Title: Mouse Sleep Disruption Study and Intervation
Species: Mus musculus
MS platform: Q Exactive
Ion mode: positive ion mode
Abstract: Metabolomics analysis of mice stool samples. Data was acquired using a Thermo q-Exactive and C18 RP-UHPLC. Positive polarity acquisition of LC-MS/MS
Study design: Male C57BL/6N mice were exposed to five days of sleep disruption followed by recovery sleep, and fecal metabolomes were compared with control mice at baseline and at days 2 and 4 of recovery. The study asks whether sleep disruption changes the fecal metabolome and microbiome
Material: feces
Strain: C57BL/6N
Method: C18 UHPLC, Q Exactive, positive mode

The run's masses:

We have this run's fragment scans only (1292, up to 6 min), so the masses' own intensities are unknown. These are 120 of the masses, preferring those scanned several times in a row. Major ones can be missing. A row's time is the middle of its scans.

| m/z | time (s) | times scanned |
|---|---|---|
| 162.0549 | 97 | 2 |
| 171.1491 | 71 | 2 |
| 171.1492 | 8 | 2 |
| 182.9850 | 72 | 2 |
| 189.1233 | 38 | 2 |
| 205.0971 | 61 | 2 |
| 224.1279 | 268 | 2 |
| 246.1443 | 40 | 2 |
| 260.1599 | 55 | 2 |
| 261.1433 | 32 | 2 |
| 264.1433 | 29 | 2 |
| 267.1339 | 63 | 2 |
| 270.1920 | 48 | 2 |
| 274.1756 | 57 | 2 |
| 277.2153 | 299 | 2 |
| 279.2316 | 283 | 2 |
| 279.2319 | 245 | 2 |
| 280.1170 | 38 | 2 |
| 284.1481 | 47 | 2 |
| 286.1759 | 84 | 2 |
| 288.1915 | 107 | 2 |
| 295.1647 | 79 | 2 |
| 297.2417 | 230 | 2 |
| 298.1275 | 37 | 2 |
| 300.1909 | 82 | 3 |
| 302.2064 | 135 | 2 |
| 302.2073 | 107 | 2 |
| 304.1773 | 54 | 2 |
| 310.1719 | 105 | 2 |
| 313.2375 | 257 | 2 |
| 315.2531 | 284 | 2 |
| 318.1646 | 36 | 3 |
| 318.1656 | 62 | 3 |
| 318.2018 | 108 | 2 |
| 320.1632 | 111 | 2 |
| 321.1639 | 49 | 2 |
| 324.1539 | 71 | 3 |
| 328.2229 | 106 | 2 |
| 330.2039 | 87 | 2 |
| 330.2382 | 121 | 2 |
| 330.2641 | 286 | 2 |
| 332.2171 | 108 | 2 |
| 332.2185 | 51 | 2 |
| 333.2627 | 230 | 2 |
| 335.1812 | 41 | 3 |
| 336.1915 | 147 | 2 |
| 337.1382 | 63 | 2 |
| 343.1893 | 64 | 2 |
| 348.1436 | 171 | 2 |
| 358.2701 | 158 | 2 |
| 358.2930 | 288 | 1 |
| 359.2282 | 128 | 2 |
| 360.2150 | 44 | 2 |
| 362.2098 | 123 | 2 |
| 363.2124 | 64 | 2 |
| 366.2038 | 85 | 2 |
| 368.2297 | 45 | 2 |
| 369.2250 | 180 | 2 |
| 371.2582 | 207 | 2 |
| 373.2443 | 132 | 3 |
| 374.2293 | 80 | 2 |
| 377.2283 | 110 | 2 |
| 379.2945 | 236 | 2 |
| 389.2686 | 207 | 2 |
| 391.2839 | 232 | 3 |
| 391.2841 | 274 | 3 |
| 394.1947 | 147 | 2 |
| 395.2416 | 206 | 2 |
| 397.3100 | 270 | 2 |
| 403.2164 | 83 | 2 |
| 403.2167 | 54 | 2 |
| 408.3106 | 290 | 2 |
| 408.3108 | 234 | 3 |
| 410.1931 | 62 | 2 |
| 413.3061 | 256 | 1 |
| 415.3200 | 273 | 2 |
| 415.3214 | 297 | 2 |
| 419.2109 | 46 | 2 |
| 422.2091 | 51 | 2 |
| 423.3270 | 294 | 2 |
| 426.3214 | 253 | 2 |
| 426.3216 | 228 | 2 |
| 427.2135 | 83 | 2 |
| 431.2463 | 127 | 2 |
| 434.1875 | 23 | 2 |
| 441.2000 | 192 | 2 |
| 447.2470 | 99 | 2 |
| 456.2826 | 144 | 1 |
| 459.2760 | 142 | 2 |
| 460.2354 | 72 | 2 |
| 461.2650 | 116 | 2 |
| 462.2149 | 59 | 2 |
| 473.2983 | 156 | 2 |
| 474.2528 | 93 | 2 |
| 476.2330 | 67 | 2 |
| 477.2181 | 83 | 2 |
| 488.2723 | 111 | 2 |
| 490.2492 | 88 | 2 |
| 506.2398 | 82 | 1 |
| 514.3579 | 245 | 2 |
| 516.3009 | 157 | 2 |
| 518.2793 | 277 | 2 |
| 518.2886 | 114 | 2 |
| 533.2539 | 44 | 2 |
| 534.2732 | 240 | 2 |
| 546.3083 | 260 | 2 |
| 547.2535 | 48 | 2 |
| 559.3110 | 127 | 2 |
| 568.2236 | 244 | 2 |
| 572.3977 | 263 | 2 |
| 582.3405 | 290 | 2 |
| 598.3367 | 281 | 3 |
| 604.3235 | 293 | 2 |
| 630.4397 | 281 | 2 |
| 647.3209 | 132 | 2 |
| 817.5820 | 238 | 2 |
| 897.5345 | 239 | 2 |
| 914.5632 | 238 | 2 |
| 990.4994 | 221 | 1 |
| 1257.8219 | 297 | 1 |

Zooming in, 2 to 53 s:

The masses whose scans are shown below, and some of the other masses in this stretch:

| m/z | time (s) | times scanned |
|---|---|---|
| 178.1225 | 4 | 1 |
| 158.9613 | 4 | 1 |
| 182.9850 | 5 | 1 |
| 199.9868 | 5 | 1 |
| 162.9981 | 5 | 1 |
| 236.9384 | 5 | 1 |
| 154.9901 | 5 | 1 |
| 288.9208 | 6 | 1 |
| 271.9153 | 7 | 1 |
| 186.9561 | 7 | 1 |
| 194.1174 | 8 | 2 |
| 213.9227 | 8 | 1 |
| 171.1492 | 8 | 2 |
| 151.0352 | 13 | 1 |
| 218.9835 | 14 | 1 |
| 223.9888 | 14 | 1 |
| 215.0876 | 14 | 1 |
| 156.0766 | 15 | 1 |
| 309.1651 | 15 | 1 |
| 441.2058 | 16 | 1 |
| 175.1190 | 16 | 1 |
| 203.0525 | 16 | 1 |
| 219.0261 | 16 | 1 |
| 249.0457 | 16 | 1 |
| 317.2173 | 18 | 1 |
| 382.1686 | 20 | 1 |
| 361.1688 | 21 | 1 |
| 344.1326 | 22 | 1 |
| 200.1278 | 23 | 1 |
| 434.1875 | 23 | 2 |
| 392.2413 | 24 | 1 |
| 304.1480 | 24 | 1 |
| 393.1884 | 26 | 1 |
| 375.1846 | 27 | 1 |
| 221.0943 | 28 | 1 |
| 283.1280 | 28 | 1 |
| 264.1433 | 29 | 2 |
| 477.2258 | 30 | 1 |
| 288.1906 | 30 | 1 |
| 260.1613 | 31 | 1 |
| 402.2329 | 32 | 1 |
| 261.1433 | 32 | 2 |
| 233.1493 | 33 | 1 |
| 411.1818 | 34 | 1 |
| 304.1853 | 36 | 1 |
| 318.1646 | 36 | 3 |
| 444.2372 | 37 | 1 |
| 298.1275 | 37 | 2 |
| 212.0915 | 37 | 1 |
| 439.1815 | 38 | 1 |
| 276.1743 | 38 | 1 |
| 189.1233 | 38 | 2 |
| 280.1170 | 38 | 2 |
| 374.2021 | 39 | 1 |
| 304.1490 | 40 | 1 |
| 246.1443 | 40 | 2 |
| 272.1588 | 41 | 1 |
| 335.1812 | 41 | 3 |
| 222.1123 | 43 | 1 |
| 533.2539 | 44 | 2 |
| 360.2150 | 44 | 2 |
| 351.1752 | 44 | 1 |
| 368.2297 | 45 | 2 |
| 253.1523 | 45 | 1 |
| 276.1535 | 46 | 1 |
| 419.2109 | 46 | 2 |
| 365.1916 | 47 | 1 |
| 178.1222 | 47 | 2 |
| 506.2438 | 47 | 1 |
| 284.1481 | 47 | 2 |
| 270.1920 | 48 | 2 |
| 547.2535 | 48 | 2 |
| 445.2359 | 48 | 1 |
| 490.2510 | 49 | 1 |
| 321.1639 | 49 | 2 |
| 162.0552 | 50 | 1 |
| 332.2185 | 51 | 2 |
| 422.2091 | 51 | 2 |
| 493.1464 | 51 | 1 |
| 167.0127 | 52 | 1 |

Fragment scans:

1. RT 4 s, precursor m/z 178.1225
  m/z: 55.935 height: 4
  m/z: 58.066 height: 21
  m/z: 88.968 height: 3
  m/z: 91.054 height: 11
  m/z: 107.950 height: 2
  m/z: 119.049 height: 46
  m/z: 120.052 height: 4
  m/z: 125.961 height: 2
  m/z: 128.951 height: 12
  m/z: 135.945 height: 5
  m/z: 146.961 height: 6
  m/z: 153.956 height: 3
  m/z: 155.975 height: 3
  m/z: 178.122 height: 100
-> Likely trimethyl(phenacyl)azanium, C[N+](C)(C)CC(=O)c1ccccc1 (C11H16NO, [M]+).
Assigned peaks:
58.066 C3H8N+ dimethyliminium
91.054 C7H7+ loss of C4H9NO
119.049 C8H7O+ (piece *CC(=O)c1ccccc1)
178.122 C11H16NO+ (precursor)
Structure candidates for C11H16NO [M]+, most likely first:
trimethyl(phenacyl)azanium, C[N+](C)(C)CC(=O)c1ccccc1 0.76
other 0.24

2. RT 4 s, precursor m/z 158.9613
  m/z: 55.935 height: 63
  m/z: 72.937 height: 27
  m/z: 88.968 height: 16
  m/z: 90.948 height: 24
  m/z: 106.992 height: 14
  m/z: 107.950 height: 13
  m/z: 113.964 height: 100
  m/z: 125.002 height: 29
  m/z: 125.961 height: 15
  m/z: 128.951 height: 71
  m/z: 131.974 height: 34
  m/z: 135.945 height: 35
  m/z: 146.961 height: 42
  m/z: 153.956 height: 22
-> Likely salt cluster ion.

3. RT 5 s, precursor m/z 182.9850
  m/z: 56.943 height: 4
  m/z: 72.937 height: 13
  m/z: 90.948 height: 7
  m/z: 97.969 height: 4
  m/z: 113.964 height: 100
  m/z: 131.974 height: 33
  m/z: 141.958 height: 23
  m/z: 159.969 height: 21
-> Likely inorganic or metal-containing ion.

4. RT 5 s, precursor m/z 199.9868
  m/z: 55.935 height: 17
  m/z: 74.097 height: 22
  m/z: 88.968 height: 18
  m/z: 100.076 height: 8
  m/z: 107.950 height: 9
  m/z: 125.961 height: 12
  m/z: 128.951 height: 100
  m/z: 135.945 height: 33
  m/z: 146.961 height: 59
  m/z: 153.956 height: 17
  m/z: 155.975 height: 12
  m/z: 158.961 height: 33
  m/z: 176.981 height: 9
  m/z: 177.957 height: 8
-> Likely inorganic or metal-containing ion.

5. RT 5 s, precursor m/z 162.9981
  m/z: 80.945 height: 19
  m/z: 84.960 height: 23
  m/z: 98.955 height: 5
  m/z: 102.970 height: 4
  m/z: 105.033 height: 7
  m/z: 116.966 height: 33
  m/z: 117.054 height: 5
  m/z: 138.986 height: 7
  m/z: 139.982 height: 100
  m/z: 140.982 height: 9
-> Likely inorganic or metal-containing ion.

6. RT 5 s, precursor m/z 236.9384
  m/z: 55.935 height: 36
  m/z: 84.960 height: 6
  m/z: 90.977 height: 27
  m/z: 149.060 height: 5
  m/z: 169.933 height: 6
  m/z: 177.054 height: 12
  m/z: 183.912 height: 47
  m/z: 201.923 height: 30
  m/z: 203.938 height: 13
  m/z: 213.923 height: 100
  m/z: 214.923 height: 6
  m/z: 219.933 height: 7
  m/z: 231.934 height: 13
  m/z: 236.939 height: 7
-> Likely inorganic or metal-containing ion.

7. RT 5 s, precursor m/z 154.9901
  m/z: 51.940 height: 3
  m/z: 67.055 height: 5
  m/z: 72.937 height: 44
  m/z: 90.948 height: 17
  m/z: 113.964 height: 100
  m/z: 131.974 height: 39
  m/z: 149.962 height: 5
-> Likely inorganic or metal-containing ion.

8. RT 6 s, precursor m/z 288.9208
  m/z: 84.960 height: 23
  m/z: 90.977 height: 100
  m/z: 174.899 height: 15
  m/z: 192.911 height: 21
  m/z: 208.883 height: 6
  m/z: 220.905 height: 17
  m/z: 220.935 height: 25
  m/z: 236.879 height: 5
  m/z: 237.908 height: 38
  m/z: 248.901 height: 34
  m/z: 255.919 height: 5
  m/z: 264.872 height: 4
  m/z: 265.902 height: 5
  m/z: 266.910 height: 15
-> Likely inorganic or metal-containing ion.

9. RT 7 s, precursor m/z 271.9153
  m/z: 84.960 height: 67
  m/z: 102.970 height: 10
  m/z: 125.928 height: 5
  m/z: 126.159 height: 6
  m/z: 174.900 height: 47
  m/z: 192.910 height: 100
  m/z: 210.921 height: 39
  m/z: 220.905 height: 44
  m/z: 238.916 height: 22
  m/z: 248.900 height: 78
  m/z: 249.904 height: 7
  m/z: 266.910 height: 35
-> Likely inorganic or metal-containing ion.

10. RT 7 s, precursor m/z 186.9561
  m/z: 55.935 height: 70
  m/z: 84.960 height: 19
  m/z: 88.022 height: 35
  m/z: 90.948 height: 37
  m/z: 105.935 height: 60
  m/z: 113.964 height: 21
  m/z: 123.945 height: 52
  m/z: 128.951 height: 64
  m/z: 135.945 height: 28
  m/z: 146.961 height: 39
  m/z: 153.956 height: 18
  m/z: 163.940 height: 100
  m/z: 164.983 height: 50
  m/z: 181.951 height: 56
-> Likely inorganic or metal-containing ion.

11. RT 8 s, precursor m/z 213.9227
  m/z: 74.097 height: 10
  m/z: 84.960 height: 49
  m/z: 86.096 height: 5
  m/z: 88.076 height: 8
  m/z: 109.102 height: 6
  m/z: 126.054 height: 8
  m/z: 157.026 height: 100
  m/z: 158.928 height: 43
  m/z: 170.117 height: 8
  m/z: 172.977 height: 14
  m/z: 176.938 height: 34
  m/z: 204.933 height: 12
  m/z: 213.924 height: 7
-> Likely inorganic or metal-containing ion.

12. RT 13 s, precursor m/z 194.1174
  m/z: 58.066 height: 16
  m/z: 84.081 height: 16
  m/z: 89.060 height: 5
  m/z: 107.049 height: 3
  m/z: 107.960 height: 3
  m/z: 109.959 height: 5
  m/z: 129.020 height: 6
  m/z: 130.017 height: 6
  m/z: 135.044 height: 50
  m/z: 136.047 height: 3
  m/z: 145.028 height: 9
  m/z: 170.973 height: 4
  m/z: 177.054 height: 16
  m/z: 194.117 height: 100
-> Ion C11H16NO2+, likely [M+H]+ of C11H15NO2; structure open.
Assigned peaks:
58.066 C3H8N+ loss of C8H8O2
84.081 C5H10N+ loss of C6H6O2
107.049 C7H7O+ loss of C4H9NO
135.044 C8H7O2+ loss of C3H9N
194.117 C11H16NO2+ (precursor)

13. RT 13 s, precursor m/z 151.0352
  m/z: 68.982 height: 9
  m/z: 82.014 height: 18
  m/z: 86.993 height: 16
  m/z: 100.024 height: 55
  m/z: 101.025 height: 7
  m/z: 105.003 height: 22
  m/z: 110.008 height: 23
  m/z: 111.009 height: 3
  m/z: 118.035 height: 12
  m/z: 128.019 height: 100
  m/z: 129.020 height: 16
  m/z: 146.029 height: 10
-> Probably not a sample metabolite as such: magnesium adduct ion, MgC5H7N2O2+.

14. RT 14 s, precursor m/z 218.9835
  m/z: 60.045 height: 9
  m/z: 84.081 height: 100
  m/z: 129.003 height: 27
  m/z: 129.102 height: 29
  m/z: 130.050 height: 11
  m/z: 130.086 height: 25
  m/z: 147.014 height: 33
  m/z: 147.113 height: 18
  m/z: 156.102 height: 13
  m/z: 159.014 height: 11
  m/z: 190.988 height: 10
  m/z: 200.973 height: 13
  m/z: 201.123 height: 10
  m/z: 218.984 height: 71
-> Best ion formula, uncertain: C7H4N2NaO3S+. This spectrum alone may not be enough to confirm it. Much of the strong signal is not assigned to this ion.

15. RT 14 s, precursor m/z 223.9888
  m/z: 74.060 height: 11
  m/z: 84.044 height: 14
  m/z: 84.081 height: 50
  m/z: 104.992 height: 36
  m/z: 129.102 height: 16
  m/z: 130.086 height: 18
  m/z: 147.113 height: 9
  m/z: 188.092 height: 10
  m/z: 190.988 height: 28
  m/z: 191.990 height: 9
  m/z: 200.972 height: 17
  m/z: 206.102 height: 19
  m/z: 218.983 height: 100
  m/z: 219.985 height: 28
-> No confident match or formula.

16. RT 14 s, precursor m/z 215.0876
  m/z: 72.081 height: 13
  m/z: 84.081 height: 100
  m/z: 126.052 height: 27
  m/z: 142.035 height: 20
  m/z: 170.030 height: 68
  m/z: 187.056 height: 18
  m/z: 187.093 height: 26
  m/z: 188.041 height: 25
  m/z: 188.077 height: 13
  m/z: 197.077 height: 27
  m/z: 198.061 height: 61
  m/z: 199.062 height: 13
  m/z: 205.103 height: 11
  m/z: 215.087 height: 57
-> Mass differences fit NH3 to 198.061, H2O to 197.077, CO to 187.093, C2H7N to 170.030.

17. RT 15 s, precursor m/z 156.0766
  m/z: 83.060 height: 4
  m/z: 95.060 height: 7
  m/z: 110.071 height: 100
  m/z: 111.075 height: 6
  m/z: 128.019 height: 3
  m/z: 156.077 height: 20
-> [M+H]+ of C6H9N3O2; probably histidine, NC(Cc1c[nH]cn1)C(=O)O or a near isomer. Class: Carboxylic acids and derivatives.
Assigned peaks:
95.060 C5H7N2+ loss of CH3NO2
110.071 C5H8N3+ loss of CH2O2
156.077 C6H10N3O2+ (precursor)
Structure candidates for C6H9N3O2 [M+H]+, most likely first:
histidine, NC(Cc1c[nH]cn1)C(=O)O 0.45
other 0.55

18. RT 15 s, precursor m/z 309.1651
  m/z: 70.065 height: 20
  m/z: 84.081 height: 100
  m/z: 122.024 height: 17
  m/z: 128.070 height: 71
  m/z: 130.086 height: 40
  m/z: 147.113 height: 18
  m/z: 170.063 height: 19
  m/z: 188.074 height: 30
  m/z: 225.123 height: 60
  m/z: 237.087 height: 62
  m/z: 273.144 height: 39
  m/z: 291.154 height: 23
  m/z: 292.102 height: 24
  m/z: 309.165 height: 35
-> [M+H]+ of C12H24N2O7; best candidate, uncertain: fructosyl-lysine, NC(CCCCNCC(=O)C(O)C(O)C(O)CO)C(=O)O.
Assigned peaks:
70.065 C4H8N+
84.081 C5H10N+
122.024 C6H4NO2+
128.070 C6H10NO2+ loss of C6H15NO5
130.086 C6H12NO2+ loss of C6H13NO5
147.113 C6H15N2O2+ loss of C6H10O5
225.123 C11H17N2O3+
273.144 C12H21N2O5+ loss of 2 H2O
291.154 C12H23N2O6+ loss of H2O
309.165 C12H25N2O7+ (precursor)
Structure candidates for C12H24N2O7 [M+H]+, most likely first:
fructosyl-lysine, NC(CCCCNCC(=O)C(O)C(O)C(O)CO)C(=O)O 0.56
NC(CCCCNCC1(O)OCC(O)C(O)C1O)C(=O)O 0.04
other 0.40

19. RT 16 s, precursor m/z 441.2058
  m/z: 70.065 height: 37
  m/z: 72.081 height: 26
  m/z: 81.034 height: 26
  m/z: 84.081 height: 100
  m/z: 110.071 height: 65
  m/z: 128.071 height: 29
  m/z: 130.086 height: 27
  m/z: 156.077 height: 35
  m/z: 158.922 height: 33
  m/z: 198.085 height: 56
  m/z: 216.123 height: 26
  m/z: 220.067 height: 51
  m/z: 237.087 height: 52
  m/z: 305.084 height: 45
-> Best ion formula, uncertain: C17H33N2O11+. A better scan would help confirm this.
Assigned peaks:
70.065 C4H8N+
72.081 C4H10N+
81.034 C5H5O+
84.081 C5H10N+
128.071 C6H10NO2+
130.086 C6H12NO2+
216.123 C10H18NO4+
237.087 C11H13N2O4+
305.084 C7H17N2O11+ loss of C10H16

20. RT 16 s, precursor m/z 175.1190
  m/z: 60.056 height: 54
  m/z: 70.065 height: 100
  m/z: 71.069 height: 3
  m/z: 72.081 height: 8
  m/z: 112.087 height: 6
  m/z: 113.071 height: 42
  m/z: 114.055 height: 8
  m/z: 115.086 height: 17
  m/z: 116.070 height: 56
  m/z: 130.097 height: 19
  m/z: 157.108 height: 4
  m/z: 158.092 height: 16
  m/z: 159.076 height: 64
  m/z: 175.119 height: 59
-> Likely Arginine, NC(N)=NCCCC(N)C(=O)O (C6H14N4O2, [M+H]+). Class: Carboxylic acids and derivatives.
Assigned peaks:
70.065 C4H8N+ loss of C2H7N3O2
72.081 C4H10N+ loss of C2H5N3O2
112.087 C5H10N3+ loss of CH5NO2
113.071 C5H9N2O+ loss of CH6N2O
114.055 C5H8NO2+ loss of CH7N3
115.086 C5H11N2O+ loss of CH4N2O
116.070 C5H10NO2+ (piece *CCCC(N)C(=O)O)
130.097 C5H12N3O+ loss of CH3NO
158.092 C6H12N3O2+ loss of NH3
175.119 C6H15N4O2+ (precursor)
Structure candidates for C6H14N4O2 [M+H]+, most likely first:
Arginine, NC(N)=NCCCC(N)C(=O)O 0.88
other 0.12

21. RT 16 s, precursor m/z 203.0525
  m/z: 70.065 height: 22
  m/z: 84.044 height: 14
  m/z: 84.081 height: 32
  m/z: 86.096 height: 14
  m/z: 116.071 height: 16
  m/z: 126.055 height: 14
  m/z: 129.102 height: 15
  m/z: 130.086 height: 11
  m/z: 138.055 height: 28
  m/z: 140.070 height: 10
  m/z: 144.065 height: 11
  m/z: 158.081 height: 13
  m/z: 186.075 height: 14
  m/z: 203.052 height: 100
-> Low-mass fragments fit 84.044 C4H6NO+.

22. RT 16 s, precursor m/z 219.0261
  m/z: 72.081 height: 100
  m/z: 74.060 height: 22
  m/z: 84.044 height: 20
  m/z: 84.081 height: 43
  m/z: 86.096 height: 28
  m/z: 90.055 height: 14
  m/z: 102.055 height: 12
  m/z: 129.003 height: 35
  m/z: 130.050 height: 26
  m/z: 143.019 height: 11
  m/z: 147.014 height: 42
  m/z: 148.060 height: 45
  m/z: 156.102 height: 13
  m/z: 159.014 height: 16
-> Low-mass fragments fit 130.050 C5H8NO3+, 102.055 C4H8NO2+, 90.055 C3H8NO2+, 84.044 C4H6NO+, 74.060 C3H8NO+.

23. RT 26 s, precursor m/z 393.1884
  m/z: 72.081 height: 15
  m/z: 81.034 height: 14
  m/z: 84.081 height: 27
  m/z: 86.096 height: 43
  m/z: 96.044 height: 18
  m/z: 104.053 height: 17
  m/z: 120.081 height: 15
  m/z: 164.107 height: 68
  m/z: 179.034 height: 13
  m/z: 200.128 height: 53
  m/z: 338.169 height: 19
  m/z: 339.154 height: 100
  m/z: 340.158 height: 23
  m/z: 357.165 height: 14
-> Ion C16H29N2O9+, likely [M+H]+ of C16H28N2O9; structure open.
Assigned peaks:
72.081 C4H10N+
81.034 C5H5O+
84.081 C5H10N+
86.096 C5H12N+
96.044 C5H6NO+
164.107 C10H14NO+
179.034 C9H7O4+
200.128 C10H18NO3+ loss of C6H11NO6
339.154 C16H23N2O6+ loss of 3 H2O
357.165 C16H25N2O7+ loss of 2 H2O

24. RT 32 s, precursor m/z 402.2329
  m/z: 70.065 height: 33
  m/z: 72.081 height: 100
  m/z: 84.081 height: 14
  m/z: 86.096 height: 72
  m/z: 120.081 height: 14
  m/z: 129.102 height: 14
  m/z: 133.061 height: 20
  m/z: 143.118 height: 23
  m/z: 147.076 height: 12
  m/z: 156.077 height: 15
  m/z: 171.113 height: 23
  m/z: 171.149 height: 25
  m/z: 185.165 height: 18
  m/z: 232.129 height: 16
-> Low-mass fragments fit 147.076 C5H11N2O3+, 86.096 C5H12N+, 84.081 C5H10N+, 72.081 C4H10N+, 70.065 C4H8N+.

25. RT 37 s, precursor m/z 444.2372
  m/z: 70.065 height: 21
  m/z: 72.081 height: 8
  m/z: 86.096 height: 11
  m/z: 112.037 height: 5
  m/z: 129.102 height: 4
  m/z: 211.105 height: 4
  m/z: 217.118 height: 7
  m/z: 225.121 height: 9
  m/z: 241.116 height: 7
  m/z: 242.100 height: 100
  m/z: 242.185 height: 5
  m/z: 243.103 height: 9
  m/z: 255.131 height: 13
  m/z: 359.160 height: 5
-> Low-mass fragments fit 86.096 C5H12N+, 72.081 C4H10N+, 70.065 C4H8N+.

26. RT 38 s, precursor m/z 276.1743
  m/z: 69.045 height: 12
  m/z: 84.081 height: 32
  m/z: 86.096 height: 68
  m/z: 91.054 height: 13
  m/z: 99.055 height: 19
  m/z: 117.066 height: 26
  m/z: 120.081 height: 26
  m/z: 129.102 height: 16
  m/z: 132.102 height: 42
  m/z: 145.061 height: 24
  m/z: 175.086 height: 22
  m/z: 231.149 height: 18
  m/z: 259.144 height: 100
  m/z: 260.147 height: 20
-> Low-mass fragments fit 117.066 C4H9N2O2+, 99.055 C4H7N2O+, 91.054 C7H7+, 86.096 C5H12N+, 84.081 C5H10N+, 69.045 C3H5N2+.

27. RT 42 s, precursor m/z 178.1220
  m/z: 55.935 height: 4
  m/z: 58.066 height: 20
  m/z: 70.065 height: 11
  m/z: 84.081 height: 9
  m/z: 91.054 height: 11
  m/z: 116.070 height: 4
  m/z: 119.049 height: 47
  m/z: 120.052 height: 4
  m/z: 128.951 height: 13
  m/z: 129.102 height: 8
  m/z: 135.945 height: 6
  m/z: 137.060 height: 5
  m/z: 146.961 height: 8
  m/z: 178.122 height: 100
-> Likely trimethyl(phenacyl)azanium, C[N+](C)(C)CC(=O)c1ccccc1 (C11H16NO, [M]+).
Assigned peaks:
58.066 C3H8N+ dimethyliminium
70.065 C4H8N+ loss of C7H8O
84.081 C5H10N+ loss of C6H6O
91.054 C7H7+ loss of C4H9NO
119.049 C8H7O+ (piece *CC(=O)c1ccccc1)
178.122 C11H16NO+ (precursor)
Structure candidates for C11H16NO [M]+, most likely first:
trimethyl(phenacyl)azanium, C[N+](C)(C)CC(=O)c1ccccc1 0.73
other 0.27

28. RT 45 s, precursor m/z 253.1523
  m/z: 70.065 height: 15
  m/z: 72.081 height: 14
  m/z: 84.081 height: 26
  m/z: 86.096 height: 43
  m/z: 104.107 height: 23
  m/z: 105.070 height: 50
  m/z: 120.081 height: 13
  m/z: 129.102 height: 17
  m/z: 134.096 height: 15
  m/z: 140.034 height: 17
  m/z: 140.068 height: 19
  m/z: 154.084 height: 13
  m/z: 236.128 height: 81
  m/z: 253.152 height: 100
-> Ion C11H22N2NaO3+, likely [M+Na]+ of C11H22N2O3; structure open. Class: Carboxylic acids and derivatives.
Assigned peaks:
70.065 C4H8N+ loss of C7H14NNaO3
72.081 C4H10N+ loss of C7H12NNaO3
84.081 C5H10N+ loss of C6H12NNaO3
86.096 C5H12N+ loss of C6H10NNaO3
104.107 C5H14NO+ loss of C6H8NNaO2
105.070 C8H9+
134.096 C9H12N+
140.068 C5H11NNaO2+ loss of C6H11NO
154.084 C6H13NNaO2+ loss of C5H9NO
253.152 C11H22N2NaO3+ (precursor)

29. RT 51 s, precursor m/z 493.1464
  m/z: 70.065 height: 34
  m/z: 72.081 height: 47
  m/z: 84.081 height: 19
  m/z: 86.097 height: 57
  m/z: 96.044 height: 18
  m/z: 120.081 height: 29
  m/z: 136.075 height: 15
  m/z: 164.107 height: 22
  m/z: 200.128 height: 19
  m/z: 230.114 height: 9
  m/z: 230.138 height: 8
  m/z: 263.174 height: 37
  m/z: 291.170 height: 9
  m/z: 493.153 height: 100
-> Low-mass fragments fit 86.097 C5H12N+, 84.081 C5H10N+, 72.081 C4H10N+, 70.065 C4H8N+.

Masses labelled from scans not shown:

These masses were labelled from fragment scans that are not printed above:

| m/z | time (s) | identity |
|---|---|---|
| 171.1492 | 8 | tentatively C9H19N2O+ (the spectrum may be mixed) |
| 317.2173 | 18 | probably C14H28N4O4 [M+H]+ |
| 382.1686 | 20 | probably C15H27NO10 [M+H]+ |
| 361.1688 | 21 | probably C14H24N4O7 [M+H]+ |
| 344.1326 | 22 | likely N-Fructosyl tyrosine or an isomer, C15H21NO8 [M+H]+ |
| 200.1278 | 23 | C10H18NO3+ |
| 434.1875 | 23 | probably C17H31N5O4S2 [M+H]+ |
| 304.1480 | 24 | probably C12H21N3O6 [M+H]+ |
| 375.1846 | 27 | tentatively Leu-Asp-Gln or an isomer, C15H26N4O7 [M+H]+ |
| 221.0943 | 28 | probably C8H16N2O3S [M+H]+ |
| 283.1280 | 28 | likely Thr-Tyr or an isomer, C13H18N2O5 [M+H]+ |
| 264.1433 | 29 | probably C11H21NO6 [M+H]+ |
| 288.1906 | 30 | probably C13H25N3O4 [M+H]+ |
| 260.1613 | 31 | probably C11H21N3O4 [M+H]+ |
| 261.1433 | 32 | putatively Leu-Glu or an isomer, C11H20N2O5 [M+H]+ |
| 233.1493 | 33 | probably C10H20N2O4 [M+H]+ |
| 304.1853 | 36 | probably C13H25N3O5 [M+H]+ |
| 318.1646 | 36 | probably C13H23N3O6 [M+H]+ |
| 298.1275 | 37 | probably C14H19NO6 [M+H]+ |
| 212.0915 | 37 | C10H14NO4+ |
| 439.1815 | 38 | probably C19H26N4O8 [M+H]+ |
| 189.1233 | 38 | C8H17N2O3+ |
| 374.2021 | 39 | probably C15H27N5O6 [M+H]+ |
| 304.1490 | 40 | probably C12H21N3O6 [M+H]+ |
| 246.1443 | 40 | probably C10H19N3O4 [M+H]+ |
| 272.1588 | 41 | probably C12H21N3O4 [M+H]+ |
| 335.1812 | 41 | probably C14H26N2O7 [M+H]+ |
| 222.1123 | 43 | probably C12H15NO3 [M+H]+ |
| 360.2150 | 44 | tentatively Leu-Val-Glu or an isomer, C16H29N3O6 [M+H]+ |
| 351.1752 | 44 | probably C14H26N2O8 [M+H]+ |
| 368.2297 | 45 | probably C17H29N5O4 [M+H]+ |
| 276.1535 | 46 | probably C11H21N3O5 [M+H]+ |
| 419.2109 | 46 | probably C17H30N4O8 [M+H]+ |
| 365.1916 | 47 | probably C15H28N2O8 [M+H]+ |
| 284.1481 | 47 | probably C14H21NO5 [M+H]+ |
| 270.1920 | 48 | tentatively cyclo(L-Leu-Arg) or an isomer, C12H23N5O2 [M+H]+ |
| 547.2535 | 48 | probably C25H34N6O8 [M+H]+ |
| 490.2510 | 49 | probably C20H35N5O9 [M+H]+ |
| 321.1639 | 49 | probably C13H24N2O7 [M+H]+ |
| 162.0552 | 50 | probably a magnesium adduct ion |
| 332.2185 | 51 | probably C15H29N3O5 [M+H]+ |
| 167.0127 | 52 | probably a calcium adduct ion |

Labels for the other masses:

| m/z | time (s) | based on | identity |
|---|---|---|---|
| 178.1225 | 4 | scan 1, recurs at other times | likely trimethyl(phenacyl)azanium, C11H16NO [M]+ (perhaps background, or a peak's tail) |
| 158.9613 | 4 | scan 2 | probably a salt cluster ion |
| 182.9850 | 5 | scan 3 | probably an inorganic or metal-containing ion |
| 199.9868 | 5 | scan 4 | probably an inorganic or metal-containing ion |
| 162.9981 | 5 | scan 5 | probably an inorganic or metal-containing ion |
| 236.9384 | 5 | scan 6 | probably an inorganic or metal-containing ion |
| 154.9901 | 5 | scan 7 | probably an inorganic or metal-containing ion |
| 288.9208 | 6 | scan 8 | probably an inorganic or metal-containing ion |
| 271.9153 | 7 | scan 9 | probably an inorganic or metal-containing ion |
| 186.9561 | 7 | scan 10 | probably an inorganic or metal-containing ion |
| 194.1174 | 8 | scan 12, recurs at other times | probably C11H15NO2 [M+H]+ (perhaps background, or a peak's tail) |
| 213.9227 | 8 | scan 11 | probably an inorganic or metal-containing ion |
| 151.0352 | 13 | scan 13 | probably a magnesium adduct ion |
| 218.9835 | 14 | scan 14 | tentatively C7H4N2NaO3S+ (the spectrum may be mixed) |
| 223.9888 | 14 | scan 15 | unknown |
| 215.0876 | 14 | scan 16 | unknown |
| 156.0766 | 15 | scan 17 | likely histidine or an isomer, C6H9N3O2 [M+H]+ |
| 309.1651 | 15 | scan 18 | tentatively fructosyl-lysine, C12H24N2O7 [M+H]+ |
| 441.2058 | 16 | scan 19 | tentatively C17H33N2O11+ |
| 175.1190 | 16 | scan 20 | likely Arginine, C6H14N4O2 [M+H]+ |
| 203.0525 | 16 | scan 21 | unknown |
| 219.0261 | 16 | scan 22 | unknown |
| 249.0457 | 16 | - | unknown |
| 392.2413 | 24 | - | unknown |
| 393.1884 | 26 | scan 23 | probably C16H28N2O9 [M+H]+ |
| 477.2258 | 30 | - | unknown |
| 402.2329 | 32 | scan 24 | unknown |
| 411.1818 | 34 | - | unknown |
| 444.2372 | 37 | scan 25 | unknown |
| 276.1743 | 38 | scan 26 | unknown |
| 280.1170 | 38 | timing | probably [M+H-H2O]+ of the molecule that gives 298.1275 (C14H19NO6) |
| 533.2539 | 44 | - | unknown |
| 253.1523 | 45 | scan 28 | probably C11H22N2O3 [M+Na]+ |
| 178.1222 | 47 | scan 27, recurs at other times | likely trimethyl(phenacyl)azanium, C11H16NO [M]+ (perhaps background, or a peak's tail) |
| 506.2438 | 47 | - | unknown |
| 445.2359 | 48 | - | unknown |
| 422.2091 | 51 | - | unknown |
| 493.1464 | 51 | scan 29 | unknown |

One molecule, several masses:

- At 37 s, 2 masses probably come from one molecule, C14H19NO6: 298.1275 [M+H]+ and 280.1170 [M+H-H2O]+.